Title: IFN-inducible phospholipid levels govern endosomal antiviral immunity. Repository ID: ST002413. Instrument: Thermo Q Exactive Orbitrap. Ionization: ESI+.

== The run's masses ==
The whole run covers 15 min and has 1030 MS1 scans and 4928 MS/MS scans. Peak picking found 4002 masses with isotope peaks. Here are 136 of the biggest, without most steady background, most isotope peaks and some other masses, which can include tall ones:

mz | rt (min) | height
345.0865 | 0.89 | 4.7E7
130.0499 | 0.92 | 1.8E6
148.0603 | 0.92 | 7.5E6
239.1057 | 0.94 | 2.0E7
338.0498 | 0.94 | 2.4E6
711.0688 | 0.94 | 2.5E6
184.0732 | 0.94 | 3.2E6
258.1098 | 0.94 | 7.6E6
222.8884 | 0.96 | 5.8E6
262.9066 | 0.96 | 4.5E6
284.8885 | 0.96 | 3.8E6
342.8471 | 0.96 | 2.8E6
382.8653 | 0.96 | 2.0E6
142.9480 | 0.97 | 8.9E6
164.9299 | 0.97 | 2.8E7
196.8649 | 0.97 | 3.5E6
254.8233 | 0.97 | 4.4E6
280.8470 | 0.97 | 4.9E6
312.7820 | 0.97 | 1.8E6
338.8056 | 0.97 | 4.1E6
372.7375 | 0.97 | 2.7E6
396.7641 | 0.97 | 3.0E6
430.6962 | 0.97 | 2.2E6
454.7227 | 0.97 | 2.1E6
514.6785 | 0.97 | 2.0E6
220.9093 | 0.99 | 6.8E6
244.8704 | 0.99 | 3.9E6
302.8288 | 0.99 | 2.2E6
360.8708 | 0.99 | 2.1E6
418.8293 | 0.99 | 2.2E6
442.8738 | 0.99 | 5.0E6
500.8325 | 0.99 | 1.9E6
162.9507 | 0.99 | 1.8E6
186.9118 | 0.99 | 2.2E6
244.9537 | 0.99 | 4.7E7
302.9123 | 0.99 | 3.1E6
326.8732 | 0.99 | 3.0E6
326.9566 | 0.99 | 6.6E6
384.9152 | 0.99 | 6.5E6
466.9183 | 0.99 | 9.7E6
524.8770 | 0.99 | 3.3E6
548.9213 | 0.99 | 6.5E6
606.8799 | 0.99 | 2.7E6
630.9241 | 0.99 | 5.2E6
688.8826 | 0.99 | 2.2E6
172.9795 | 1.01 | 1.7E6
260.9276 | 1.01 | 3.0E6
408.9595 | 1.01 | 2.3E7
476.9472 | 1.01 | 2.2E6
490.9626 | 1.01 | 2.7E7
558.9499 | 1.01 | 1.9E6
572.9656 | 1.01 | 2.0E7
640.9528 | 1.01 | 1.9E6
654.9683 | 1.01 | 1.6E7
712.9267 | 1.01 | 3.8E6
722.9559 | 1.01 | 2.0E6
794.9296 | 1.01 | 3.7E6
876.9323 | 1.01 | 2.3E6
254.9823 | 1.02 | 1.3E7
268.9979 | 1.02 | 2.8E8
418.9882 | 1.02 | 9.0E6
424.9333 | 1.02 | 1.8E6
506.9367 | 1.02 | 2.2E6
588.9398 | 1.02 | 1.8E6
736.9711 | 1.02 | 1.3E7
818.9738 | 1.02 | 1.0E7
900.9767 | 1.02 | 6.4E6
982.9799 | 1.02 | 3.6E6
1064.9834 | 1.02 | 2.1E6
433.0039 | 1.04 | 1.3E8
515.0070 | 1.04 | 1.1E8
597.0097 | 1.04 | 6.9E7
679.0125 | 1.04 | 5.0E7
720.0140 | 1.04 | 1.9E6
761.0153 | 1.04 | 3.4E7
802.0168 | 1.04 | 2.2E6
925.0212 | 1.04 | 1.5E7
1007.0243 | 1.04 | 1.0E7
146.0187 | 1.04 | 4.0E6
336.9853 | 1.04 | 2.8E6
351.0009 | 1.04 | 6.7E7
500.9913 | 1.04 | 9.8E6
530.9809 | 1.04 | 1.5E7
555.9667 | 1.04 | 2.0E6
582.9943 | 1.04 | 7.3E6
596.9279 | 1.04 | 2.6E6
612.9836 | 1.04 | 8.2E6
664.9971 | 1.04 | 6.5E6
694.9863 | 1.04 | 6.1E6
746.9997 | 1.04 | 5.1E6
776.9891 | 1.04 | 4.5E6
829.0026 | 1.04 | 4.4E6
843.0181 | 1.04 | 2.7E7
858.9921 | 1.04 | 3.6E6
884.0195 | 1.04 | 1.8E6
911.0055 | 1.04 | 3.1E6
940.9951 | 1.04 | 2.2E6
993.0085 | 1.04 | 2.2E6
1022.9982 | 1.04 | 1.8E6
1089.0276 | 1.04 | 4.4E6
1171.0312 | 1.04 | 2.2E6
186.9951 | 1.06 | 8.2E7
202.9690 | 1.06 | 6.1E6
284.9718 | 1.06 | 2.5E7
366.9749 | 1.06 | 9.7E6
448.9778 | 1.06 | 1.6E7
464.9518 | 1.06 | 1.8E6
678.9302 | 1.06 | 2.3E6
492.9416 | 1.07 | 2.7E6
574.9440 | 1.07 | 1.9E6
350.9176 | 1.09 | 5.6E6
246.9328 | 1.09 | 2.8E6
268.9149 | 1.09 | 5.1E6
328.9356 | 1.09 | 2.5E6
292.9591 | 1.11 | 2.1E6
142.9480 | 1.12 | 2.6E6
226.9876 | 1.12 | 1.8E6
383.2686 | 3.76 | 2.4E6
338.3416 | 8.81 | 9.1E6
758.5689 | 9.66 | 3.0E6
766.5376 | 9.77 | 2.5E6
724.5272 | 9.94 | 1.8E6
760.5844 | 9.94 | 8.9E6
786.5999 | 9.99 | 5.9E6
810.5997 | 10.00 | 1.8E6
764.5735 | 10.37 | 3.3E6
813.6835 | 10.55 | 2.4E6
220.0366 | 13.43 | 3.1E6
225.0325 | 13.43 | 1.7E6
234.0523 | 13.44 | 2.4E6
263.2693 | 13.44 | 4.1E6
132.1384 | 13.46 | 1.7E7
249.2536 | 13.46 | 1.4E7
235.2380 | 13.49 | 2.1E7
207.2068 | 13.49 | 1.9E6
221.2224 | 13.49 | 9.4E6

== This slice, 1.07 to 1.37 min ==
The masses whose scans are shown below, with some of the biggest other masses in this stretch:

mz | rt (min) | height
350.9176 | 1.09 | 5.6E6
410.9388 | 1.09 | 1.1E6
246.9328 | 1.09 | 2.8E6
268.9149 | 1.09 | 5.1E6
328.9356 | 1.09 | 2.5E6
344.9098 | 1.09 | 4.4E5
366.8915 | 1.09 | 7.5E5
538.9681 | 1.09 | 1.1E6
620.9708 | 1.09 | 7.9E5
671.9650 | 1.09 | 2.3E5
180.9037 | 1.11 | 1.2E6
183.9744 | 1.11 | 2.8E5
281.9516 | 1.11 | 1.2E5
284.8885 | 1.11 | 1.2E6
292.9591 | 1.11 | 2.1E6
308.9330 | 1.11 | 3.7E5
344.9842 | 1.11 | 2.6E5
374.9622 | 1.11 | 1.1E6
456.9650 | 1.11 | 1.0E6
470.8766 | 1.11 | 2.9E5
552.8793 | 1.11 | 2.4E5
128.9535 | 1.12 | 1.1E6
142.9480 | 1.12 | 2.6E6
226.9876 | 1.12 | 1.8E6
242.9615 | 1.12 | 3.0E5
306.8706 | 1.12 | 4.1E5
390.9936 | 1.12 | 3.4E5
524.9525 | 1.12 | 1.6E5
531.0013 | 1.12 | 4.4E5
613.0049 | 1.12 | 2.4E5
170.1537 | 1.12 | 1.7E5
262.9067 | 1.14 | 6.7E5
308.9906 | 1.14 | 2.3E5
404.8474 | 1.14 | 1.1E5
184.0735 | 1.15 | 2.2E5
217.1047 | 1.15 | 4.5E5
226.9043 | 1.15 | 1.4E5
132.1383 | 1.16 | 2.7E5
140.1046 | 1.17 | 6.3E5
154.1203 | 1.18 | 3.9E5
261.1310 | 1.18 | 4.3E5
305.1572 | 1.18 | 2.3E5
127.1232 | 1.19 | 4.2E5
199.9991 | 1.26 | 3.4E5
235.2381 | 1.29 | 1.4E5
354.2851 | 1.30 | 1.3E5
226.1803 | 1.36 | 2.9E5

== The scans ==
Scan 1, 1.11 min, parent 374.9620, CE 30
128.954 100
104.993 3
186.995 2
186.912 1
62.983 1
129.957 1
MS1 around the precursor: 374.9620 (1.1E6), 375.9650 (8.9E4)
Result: Likely inorganic or metal-containing ion.

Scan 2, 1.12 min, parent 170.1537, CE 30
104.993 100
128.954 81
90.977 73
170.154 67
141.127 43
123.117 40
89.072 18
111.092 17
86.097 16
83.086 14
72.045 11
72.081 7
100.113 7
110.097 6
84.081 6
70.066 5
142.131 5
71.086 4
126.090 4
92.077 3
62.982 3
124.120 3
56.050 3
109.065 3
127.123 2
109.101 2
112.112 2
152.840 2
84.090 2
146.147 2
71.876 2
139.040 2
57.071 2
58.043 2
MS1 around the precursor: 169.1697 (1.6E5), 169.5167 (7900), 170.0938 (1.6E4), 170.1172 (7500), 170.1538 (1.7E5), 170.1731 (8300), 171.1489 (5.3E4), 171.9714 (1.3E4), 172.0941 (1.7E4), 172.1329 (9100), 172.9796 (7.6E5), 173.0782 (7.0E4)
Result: Likely formula C10H19NO ([M+H]+, ion C10H20NO+). Much of the strong signal is not assigned to this ion.

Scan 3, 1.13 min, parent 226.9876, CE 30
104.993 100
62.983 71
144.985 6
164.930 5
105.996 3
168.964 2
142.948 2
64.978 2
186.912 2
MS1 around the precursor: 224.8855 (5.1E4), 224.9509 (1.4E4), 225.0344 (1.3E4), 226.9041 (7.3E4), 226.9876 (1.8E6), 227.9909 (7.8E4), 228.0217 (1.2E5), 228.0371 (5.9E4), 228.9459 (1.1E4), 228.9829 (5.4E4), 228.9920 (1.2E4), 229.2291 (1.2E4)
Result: Likely inorganic or metal-containing ion.

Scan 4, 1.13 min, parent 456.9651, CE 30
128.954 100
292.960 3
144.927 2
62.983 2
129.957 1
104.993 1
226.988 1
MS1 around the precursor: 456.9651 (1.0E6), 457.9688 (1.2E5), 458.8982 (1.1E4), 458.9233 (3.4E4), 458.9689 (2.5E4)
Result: Likely inorganic or metal-containing ion. This scan alone may not settle the call.

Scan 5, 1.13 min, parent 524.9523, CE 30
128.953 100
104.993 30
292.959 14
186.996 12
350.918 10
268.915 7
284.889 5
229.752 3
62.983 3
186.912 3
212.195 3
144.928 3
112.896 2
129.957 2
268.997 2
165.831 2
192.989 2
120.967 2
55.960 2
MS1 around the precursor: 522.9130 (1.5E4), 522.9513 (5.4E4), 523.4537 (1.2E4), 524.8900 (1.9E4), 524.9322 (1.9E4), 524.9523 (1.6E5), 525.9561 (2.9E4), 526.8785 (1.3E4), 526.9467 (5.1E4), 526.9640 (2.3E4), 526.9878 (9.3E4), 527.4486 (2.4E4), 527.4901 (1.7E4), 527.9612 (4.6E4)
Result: Likely inorganic or metal-containing ion.

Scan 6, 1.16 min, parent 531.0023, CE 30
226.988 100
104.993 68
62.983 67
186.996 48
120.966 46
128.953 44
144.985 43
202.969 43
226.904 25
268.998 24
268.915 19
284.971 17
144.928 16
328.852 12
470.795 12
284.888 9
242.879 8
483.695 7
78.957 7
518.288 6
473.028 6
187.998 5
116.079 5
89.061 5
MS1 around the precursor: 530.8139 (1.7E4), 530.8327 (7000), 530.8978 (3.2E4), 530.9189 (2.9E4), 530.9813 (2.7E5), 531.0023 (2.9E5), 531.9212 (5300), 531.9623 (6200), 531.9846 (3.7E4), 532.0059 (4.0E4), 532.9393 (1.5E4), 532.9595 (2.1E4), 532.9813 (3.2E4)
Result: Likely inorganic or metal-containing ion. The spectrum may be mixed.

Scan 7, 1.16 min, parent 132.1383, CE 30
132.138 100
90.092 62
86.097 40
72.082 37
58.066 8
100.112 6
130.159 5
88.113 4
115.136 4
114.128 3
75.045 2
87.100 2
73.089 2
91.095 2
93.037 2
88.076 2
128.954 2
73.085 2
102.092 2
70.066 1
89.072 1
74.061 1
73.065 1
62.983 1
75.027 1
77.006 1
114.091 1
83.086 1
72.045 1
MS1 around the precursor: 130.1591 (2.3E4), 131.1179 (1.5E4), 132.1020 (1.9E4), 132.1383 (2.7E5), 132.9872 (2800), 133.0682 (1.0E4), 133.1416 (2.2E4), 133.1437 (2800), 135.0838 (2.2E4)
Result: Likely formula C7H17NO ([M+H]+, ion C7H18NO+). Likely class: Organonitrogen compounds.
Possible structures for C7H17NO [M+H]+ (probability):
  N-methyl-N-propylpropan-1-amine oxide, CCC[N+](C)([O-])CCC (in silico), p=0.13
  other, p=0.87
Peak assignments:
  58.066 = C3H8N+ (loss of C4H10O)
  72.082 = C4H10N+ (loss of C3H8O)
  86.097 = C5H12N+ (loss of C2H6O)
  88.113 = C5H14N+ (loss of C2H4O)
  90.092 = C4H12NO+ (loss of C3H6)
  100.112 = C6H14N+ (loss of CH4O)
  114.128 = C7H16N+ (loss of H2O)
  132.138 = precursor

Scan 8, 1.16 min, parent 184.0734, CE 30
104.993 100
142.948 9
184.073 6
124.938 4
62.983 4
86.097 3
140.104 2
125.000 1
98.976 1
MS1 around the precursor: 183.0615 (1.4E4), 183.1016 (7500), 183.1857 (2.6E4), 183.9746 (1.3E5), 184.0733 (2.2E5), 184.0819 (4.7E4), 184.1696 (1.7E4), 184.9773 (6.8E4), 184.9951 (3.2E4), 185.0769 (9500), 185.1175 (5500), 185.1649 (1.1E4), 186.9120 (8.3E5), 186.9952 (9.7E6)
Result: Tentative composition C5H15NO4P+. This ion alone may not settle the call. Much of the strong signal is not assigned to this ion.

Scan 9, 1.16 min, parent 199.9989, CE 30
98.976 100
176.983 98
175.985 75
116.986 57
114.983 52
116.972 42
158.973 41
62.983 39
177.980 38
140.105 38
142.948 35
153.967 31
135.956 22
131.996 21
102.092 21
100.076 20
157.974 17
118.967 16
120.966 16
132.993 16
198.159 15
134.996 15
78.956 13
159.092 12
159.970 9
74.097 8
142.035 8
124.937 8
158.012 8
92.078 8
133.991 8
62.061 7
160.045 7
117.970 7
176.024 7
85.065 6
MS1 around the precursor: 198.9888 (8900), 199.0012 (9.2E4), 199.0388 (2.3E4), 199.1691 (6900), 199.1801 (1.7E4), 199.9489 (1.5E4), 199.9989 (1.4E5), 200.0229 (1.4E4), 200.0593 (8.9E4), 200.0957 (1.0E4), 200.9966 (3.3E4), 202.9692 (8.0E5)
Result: Likely inorganic or metal-containing ion. The spectrum may be mixed.

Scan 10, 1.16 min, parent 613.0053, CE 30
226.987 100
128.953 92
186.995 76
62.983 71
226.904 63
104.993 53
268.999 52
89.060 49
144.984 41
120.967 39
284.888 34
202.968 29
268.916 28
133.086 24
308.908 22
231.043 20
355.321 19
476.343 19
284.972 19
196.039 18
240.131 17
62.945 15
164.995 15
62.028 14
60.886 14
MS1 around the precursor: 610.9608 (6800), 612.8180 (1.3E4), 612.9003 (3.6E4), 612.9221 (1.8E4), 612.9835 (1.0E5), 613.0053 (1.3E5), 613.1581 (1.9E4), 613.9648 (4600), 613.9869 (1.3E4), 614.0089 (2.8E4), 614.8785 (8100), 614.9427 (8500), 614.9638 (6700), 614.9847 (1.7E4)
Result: Likely inorganic or metal-containing ion. The spectrum may be mixed.

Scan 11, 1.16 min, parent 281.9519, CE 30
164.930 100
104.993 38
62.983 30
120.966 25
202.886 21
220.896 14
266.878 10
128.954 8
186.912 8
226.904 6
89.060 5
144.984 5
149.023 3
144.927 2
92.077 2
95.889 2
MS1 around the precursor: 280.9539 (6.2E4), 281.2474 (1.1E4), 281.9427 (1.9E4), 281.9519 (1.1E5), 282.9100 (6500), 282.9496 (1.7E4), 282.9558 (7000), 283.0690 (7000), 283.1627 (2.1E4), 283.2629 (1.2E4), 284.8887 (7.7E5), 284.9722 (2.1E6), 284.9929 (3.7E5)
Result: Likely inorganic or metal-containing ion.

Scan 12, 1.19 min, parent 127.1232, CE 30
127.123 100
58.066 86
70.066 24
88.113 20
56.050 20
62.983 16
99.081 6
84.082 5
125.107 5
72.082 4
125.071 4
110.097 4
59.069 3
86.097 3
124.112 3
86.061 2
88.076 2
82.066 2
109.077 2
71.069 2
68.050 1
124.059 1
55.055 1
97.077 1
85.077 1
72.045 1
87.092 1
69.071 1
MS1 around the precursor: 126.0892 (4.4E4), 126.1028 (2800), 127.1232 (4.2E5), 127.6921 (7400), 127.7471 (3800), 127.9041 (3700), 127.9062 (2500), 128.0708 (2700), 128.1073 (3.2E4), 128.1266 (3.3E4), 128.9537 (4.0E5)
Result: Likely formula C7H14N2 ([M+H]+, ion C7H15N2+).
Peak assignments:
  56.050 = C3H6N+ (loss of C4H9N)
  58.066 = C3H8N+ (loss of C4H7N)
  70.066 = C4H8N+ (loss of C3H7N)
  72.082 = C4H10N+ (loss of C3H5N)
  84.082 = C5H10N+ (loss of C2H5N)
  88.113 = C5H14N+ (loss of C2HN)
  110.097 = C7H12N+ (loss of NH3)
  127.123 = precursor

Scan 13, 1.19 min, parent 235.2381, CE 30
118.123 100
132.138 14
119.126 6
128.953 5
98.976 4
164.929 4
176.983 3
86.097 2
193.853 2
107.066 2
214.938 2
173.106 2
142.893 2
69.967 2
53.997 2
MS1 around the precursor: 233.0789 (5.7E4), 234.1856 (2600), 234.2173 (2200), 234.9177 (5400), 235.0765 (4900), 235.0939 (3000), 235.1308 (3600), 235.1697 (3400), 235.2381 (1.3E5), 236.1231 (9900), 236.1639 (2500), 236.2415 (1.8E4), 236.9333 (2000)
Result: Possibly a dimer of the ion at 118.123. Small ions: 132.138 C7H18NO+, 118.123 C6H16NO+.

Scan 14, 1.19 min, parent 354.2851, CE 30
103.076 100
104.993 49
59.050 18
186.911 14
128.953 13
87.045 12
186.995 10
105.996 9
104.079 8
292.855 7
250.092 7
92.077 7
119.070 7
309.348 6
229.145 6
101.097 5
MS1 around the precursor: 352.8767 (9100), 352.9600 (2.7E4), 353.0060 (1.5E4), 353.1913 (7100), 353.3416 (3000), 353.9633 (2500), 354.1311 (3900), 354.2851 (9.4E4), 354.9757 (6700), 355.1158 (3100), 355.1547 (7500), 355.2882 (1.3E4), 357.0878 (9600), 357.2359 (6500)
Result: Likely formula C17H36O6 ([M+NH4]+, ion C17H40NO6+). Likely class: Organooxygen compounds. This scan alone may not settle the call.
Possible structures for C17H36O6 [M+NH4]+ (probability):
  CCCCOCCOCCOCOCCOCCOCCCC, p=0.38
  other, p=0.62
Peak assignments:
  59.050 = C3H7O+
  87.045 = C4H7O2+
  101.097 = C6H13O+
  103.076 = C5H11O2+
  119.070 = C5H11O3+

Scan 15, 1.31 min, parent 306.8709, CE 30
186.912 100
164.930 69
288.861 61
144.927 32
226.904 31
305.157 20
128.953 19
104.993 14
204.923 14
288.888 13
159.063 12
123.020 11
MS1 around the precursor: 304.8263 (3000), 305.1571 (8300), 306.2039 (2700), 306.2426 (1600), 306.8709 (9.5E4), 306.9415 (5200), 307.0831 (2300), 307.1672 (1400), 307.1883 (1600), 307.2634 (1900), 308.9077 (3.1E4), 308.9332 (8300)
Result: Likely inorganic or metal-containing ion.

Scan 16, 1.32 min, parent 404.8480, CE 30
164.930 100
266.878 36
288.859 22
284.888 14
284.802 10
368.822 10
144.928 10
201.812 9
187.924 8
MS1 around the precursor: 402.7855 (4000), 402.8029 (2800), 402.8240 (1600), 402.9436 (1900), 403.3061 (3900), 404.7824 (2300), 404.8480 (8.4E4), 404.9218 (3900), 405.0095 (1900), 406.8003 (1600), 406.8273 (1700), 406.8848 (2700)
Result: Likely inorganic or metal-containing ion.

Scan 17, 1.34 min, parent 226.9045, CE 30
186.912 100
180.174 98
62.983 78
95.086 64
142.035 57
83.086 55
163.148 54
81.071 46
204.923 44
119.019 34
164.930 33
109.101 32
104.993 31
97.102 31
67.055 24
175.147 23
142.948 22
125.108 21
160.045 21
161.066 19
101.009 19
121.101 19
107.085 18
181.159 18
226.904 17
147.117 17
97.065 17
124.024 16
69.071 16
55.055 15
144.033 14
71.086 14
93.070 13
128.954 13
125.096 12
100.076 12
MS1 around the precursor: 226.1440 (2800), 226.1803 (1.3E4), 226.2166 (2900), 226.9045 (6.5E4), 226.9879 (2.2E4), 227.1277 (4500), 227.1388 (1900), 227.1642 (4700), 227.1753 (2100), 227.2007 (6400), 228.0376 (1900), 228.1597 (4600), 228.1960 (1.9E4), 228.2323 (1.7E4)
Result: Unknown.

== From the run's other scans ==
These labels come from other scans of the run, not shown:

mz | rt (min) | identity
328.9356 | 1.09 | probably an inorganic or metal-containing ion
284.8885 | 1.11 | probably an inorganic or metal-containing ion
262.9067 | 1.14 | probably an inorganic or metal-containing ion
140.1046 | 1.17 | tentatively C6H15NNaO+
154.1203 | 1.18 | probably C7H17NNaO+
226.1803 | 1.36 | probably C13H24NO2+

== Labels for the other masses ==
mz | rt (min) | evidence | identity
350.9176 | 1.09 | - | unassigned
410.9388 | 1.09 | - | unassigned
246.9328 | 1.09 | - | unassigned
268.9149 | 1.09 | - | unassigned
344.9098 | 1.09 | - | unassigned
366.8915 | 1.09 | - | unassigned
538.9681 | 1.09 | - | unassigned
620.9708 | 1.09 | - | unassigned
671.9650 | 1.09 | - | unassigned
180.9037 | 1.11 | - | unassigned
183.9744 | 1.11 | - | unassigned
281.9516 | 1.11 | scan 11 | probably an inorganic or metal-containing ion
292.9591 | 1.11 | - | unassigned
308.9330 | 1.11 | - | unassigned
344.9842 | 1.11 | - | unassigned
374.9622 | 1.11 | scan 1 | probably an inorganic or metal-containing ion
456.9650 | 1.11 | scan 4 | probably an inorganic or metal-containing ion
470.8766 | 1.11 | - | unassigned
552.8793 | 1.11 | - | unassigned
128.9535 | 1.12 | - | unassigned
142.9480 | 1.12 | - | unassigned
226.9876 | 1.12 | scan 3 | probably an inorganic or metal-containing ion
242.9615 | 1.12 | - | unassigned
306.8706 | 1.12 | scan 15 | probably an inorganic or metal-containing ion
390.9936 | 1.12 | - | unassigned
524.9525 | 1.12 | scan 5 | probably an inorganic or metal-containing ion
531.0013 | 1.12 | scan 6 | probably an inorganic or metal-containing ion
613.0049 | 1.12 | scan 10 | probably an inorganic or metal-containing ion
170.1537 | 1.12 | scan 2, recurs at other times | probably C10H19NO [M+H]+ (the spectrum may be mixed) (perhaps background, or a peak's tail)
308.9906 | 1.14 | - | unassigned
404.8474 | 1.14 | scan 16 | probably an inorganic or metal-containing ion
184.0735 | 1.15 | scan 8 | tentatively C5H15NO4P+ (the spectrum may be mixed)
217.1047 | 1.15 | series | likely a PEG-type polymer or detergent, in a series 44.026 Da apart in neutral mass
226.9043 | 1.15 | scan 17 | unassigned
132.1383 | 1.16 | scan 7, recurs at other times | probably C7H17NO [M+H]+ (perhaps background, or a peak's tail)
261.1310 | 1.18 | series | likely a PEG-type polymer or detergent, in a series 44.026 Da apart in neutral mass
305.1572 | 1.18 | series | likely a PEG-type polymer or detergent, in a series 44.026 Da apart in neutral mass
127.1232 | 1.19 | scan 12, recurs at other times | probably C7H14N2 [M+H]+ (perhaps background, or a peak's tail)
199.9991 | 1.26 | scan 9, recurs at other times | probably an inorganic or metal-containing ion (perhaps background, or a peak's tail)
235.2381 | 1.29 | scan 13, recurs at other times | unassigned (perhaps background, or a peak's tail)
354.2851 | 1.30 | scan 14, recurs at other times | probably C17H36O6 [M+NH4]+ (perhaps background, or a peak's tail)